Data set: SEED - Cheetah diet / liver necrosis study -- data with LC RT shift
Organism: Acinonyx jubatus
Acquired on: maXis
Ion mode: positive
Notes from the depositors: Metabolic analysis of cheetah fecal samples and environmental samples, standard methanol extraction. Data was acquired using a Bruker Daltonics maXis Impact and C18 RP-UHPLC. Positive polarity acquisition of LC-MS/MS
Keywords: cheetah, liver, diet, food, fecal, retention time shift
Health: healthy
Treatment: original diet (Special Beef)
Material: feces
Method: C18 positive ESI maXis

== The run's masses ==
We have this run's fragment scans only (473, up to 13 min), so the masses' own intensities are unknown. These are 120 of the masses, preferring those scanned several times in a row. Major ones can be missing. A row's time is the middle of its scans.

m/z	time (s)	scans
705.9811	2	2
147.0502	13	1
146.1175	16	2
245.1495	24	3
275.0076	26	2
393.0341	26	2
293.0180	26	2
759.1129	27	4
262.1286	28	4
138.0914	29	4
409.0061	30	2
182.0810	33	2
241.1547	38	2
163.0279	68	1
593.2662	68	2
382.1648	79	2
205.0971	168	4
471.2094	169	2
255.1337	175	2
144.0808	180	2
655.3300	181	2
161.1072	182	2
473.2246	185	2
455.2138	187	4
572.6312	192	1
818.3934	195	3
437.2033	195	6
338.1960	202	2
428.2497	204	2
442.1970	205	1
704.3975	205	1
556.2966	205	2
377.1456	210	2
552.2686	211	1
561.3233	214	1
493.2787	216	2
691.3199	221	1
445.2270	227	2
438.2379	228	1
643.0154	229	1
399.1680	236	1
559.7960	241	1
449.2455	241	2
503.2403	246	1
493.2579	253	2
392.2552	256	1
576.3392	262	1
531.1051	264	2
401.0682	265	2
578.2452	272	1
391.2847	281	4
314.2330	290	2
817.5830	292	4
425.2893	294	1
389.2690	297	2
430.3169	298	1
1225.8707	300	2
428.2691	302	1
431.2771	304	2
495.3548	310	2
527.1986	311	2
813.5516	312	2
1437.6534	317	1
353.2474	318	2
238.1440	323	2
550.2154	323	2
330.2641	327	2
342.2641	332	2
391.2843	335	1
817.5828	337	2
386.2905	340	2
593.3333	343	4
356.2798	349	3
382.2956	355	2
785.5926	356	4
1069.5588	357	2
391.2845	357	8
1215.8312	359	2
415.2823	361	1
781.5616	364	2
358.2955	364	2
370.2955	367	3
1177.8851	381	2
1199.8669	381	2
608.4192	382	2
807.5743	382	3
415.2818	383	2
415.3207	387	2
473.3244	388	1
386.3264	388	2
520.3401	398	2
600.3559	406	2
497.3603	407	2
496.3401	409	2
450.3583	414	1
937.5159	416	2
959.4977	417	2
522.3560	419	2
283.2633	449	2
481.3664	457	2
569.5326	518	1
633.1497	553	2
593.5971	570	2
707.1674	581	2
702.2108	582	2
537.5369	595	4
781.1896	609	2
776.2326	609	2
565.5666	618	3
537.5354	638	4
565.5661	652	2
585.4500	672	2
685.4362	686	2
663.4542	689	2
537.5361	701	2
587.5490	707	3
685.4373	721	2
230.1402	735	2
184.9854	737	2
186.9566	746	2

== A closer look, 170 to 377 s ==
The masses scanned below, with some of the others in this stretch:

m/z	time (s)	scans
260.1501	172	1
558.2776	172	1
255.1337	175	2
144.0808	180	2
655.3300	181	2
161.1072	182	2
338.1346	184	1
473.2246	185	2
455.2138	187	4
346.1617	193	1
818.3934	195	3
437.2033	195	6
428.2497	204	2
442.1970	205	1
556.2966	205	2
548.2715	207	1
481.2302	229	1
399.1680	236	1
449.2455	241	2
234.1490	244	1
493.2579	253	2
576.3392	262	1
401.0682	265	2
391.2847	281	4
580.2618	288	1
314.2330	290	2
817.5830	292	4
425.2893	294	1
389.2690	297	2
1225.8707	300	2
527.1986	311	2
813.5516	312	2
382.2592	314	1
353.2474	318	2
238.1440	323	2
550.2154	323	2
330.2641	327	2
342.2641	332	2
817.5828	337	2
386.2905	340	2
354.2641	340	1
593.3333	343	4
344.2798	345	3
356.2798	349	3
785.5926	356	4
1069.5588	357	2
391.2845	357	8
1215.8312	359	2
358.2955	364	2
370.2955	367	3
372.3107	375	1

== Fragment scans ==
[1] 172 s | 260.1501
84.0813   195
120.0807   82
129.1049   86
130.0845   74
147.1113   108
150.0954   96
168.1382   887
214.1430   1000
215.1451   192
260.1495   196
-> Likely formula C12H21NO5 ([M+H]+, ion C12H22NO5+).
Peak formulas, by exact mass: m/z 260.1495 precursor; m/z 214.1430 C11H20NO3+; m/z 168.1382 C10H18NO+; m/z 120.0807 C8H10N+; m/z 84.0813 C5H10N+

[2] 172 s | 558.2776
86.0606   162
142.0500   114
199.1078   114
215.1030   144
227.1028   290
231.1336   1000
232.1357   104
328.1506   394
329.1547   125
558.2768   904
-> Low-mass fragments fit 142.0500 C6H8NO3+, 86.0606 C4H8NO+. Formula: undetermined. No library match.

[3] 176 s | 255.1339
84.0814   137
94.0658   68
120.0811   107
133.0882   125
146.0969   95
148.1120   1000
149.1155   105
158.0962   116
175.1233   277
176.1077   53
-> Likely formula C12H18N2O4 ([M+H]+, ion C12H19N2O4+).
Peak formulas, by exact mass: m/z 176.1077 C11H14NO+; m/z 175.1233 C11H15N2+; m/z 158.0962 C11H12N+; m/z 148.1120 C10H14N+; m/z 146.0969 C10H12N+; m/z 133.0882 C9H11N+•; m/z 120.0811 C8H10N+; m/z 94.0658 C6H8N+; m/z 84.0814 C5H10N+

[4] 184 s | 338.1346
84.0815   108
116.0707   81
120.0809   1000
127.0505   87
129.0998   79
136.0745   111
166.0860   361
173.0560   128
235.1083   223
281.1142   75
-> Likely formula C15H19N3O6 ([M+H]+, ion C15H20N3O6+).
Candidates for C15H19N3O6 [M+H]+, with the chance of each: Gly-Asp-Phe, NCC(=O)NC(CC(=O)O)C(=O)NC(Cc1ccccc1)C(=O)O: 0.54; something else: 0.46
Peak formulas, by exact mass: m/z 281.1142 C13H17N2O5+; m/z 235.1083 C12H15N2O3+; m/z 173.0560 C6H9N2O4+; m/z 166.0860 C9H12NO2+; m/z 127.0505 C5H7N2O2+; m/z 120.0809 C8H10N+; m/z 116.0707 C5H10NO2+; m/z 84.0815 C5H10N+

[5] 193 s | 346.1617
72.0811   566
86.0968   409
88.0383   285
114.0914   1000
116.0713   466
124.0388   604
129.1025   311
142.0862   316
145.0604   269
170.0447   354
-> Likely formula C14H23N3O7 ([M+H]+, ion C14H24N3O7+).
Candidates for C14H23N3O7 [M+H]+, with the chance of each: CC(=O)NC(C(=O)NC(CC(=O)O)C(=O)NC(C)C(=O)O)C(C)C (in silico): 0.16; CC(=O)NC(C(=O)NC(C)C(=O)NC(CC(=O)O)C(=O)O)C(C)C: 0.05; something else: 0.79
Peak formulas, by exact mass: m/z 170.0447 C7H8NO4+; m/z 145.0604 C5H9N2O3+; m/z 142.0862 C7H12NO2+; m/z 129.1025 C6H13N2O+; m/z 124.0388 C6H6NO2+; m/z 116.0713 C5H10NO2+; m/z 114.0914 C6H12NO+; m/z 86.0968 C5H12N+; m/z 72.0811 C4H10N+

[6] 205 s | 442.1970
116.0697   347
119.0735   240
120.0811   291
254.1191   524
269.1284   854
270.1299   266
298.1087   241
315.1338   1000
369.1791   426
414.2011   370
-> Likely formula C23H27N3O6 ([M+H]+, ion C23H28N3O6+). This scan alone may not settle the call.
Candidates for C23H27N3O6 [M+H]+, with the chance of each: CC(C)C1NC(=O)C(N)Cc2ccc(O)c(c2)Oc2ccc(cc2)CC(C(=O)O)NC1=O (in silico): 0.15; something else: 0.85
Peak formulas, by exact mass: m/z 315.1338 C17H19N2O4+; m/z 269.1284 C16H17N2O2+; m/z 120.0811 C8H10N+; m/z 119.0735 C8H9N+•; m/z 116.0697 C5H10NO2+

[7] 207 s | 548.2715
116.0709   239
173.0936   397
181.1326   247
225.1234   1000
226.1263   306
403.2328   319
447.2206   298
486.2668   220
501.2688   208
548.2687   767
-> Low-mass fragments fit 116.0709 C5H10NO2+. Formula: undetermined. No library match.

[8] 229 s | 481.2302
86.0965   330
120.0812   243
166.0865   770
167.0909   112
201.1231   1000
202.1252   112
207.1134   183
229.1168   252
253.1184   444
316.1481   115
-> Likely formula C22H32N4O8 ([M+H]+, ion C22H33N4O8+).
Candidates for C22H32N4O8 [M+H]+, with the chance of each: CC(C)CC(NC(=O)C(N)CC(=O)O)C(=O)NC(CO)C(=O)NC(Cc1ccccc1)C(=O)O (in silico): 0.08; CCC(C)C(NC(=O)C(N)CC(=O)O)C(=O)NC(CO)C(=O)NC(Cc1ccccc1)C(=O)O (in silico): 0.06; something else: 0.86
Peak formulas, by exact mass: m/z 253.1184 C12H17N2O4+; m/z 207.1134 C11H15N2O2+; m/z 201.1231 C9H17N2O3+; m/z 166.0865 C9H12NO2+; m/z 120.0812 C8H10N+; m/z 86.0965 C5H12N+

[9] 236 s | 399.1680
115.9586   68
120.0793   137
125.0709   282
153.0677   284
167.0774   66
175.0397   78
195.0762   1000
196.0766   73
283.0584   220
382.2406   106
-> Composition C20H28KN2O4+; not identified further. This ion alone may not settle the call.
Peak formulas, by exact mass: m/z 195.0762 C9H11N2O3+; m/z 175.0397 C10H7O3+; m/z 153.0677 C7H14KO+; m/z 125.0709 C6H9N2O+

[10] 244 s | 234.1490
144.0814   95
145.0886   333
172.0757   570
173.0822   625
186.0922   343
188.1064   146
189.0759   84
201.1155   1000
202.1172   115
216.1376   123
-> Composition C14H20NO2+; not identified further. Class: Indoles and derivatives.
Peak formulas, by exact mass: m/z 216.1376 C14H18NO+; m/z 201.1155 C13H15NO+•; m/z 188.1064 C12H14NO+; m/z 186.0922 C12H12NO+; m/z 172.0757 C11H10NO+; m/z 145.0886 C10H11N+•; m/z 144.0814 C10H10N+

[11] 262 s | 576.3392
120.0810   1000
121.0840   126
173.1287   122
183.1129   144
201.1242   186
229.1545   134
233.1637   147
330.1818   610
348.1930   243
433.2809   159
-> Likely formula C29H45N5O7 ([M+H]+, ion C29H46N5O7+).
Candidates for C29H45N5O7 [M+H]+, with the chance of each: CCC(C)C(NC(=O)C(CC(C)C)NC(=O)C(CO)NC(=O)C(N)Cc1ccccc1)C(=O)N1CCCC1C(=O)O (in silico): 0.06; CCC(C)C(NC(=O)C(N)Cc1ccccc1)C(=O)NC(CO)C(=O)NC(C(=O)N1CCCC1C(=O)O)C(C)CC (in silico): 0.04; something else: 0.90
Peak formulas, by exact mass: m/z 433.2809 C23H37N4O4+; m/z 330.1818 C18H24N3O3+; m/z 233.1637 C12H19N5+•; m/z 229.1545 C11H21N2O3+; m/z 201.1242 C9H17N2O3+; m/z 183.1129 C9H15N2O2+; m/z 173.1287 C8H17N2O2+; m/z 120.0810 C8H10N+

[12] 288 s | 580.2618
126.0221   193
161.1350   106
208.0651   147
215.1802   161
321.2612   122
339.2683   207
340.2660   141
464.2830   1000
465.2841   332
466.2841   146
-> C26H45NO9S2, [M+H]+: CC(CCC(=O)NCCS(=O)(=O)O)C1CCC2C3CCC4CC(OS(=O)(=O)O)CCC4(C)C3CC(O)C12C or an isomer (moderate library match). Could also be CC(CCC(=O)NCCS(=O)(=O)O)C1CCC2C3C(O)CC4CC(OS(=O)(=O)O)CCC4(C)C3CCC12C.
Peak formulas, by exact mass: m/z 466.2841 C22H44NO7S+; m/z 340.2660 C20H38NOS+; m/z 339.2683 C24H35O+; m/z 321.2612 C21H37S+; m/z 215.1802 C16H23+; m/z 161.1350 C9H21S+; m/z 126.0221 C2H8NO3S+

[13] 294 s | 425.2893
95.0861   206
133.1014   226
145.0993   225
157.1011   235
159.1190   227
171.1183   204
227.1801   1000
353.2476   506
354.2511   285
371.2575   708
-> Likely formula C24H40O6 ([M+H]+, ion C24H41O6+).
Candidates for C24H40O6 [M+H]+, with the chance of each: CC(CCC(=O)O)C1CCC2C3C(O)C(O)C4CC(O)CCC4(C)C3CC(O)C12C: 0.17; CC(CCC(=O)O)C1(O)CCC2C3C(O)CC4CC(O)CCC4(C)C3CC(O)C21C: 0.12; CC(CCC(=O)O)C1C(O)CC2C3C(O)CC4CC(O)CCC4(C)C3CC(O)C21C: 0.08; 1beta-Hydroxycholic acid, CC(CCC(=O)O)C1CCC2C3C(O)CC4CC(O)CC(O)C4(C)C3CC(O)C12C: 0.08; something else: 0.55
Peak formulas, by exact mass: m/z 371.2575 C24H35O3+; m/z 353.2476 C24H33O2+; m/z 227.1801 C17H23+; m/z 157.1011 C12H13+; m/z 133.1014 C10H13+; m/z 95.0861 C7H11+

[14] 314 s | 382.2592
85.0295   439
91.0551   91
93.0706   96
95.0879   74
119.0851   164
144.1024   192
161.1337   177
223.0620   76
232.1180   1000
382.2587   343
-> Lipid: CAR 14:3;O (C21H35NO5, [M+H]+).
Peak formulas, by exact mass: m/z 382.2587 precursor; m/z 232.1180 C10H18NO5+; m/z 144.1024 C7H14NO2+; m/z 119.0851 C9H11+; m/z 93.0706 C7H9+; m/z 91.0551 C7H7+

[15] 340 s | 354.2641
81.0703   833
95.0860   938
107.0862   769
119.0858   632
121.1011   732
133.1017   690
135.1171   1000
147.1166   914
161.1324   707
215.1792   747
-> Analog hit: Deoxycholic acid | CC(CCC(=O)O)C1CCC2C3CCC4CC(O)CCC4(C)C3CC(O)C12C | [M+NH4]+ | delta -56.0626 | -C4H8. (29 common, 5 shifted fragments) Likely C20H32O4, observed as [M+NH4]+. The formula is firmer than the structure.
Peak formulas, by exact mass: m/z 161.1324 C12H17+; m/z 147.1166 C11H15+; m/z 135.1171 C10H15+; m/z 133.1017 C10H13+; m/z 121.1011 C9H13+; m/z 119.0858 C9H11+; m/z 107.0862 C8H11+; m/z 95.0860 C7H11+; m/z 81.0703 C6H9+

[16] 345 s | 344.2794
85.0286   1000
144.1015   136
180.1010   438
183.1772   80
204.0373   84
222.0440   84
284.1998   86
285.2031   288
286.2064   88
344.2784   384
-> Composition C19H38NO4+; not identified further.
Peak formulas, by exact mass: m/z 344.2784 precursor; m/z 180.1010 C10H14NO2+; m/z 144.1015 C7H14NO2+; m/z 85.0286 C4H5O2+

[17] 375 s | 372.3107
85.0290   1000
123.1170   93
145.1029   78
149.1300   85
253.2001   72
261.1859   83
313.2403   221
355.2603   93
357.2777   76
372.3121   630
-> Composition C21H42NO4+; not identified further.
Peak formulas, by exact mass: m/z 372.3121 precursor; m/z 123.1170 C9H15+; m/z 85.0290 C4H5O2+

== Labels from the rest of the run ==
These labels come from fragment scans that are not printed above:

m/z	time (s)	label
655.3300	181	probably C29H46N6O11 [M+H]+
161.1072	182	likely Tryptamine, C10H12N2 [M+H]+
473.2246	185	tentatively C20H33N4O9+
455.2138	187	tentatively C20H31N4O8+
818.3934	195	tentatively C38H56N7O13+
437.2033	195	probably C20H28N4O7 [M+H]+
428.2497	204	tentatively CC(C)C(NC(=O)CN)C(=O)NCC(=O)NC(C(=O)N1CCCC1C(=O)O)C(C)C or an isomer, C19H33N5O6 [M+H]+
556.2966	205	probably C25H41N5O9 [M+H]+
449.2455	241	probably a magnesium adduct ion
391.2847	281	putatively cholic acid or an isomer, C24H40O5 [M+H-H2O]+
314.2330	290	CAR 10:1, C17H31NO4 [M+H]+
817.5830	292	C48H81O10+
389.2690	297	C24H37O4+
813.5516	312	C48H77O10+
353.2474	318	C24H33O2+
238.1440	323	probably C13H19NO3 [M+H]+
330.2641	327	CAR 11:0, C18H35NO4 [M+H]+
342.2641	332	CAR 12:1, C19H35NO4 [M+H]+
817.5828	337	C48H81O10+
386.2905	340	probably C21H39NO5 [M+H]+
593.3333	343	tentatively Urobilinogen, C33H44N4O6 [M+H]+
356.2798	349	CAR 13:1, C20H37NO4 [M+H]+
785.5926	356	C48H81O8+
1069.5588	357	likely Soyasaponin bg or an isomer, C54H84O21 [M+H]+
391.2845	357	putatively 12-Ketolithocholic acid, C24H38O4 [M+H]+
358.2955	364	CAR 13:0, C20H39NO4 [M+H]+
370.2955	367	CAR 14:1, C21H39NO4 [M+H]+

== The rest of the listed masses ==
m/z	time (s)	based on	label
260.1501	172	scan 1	probably C12H21NO5 [M+H]+
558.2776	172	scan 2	not assigned
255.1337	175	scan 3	probably C12H18N2O4 [M+H]+
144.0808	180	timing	probably [M+H-NH3]+ of the molecule that gives 161.1072 (likely Tryptamine)
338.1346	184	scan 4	probably C15H19N3O6 [M+H]+
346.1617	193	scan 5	probably C14H23N3O7 [M+H]+
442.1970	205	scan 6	probably C23H27N3O6 [M+H]+
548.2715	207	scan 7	not assigned
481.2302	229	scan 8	probably C22H32N4O8 [M+H]+
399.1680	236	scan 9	probably C20H28KN2O4+
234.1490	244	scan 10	C14H20NO2+
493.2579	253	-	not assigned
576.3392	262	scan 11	probably C29H45N5O7 [M+H]+
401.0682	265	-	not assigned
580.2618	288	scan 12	tentatively CC(CCC(=O)NCCS(=O)(=O)O)C1CCC2C3CCC4CC(OS(=O)(=O)O)CCC4(C)C3CC(O)C12C or an isomer, C26H45NO9S2 [M+H]+
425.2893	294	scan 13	probably C24H40O6 [M+H]+
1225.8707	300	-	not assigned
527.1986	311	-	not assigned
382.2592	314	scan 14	CAR 14:3;O, C21H35NO5 [M+H]+
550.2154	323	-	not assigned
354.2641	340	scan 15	probably C20H32O4 [M+NH4]+
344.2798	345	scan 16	C19H38NO4+
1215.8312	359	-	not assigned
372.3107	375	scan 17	C21H42NO4+

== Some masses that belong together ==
- At 182 s, 2 masses probably come from one molecule, likely Tryptamine (C10H12N2): 161.1072 [M+H]+ and 144.0808 [M+H-NH3]+.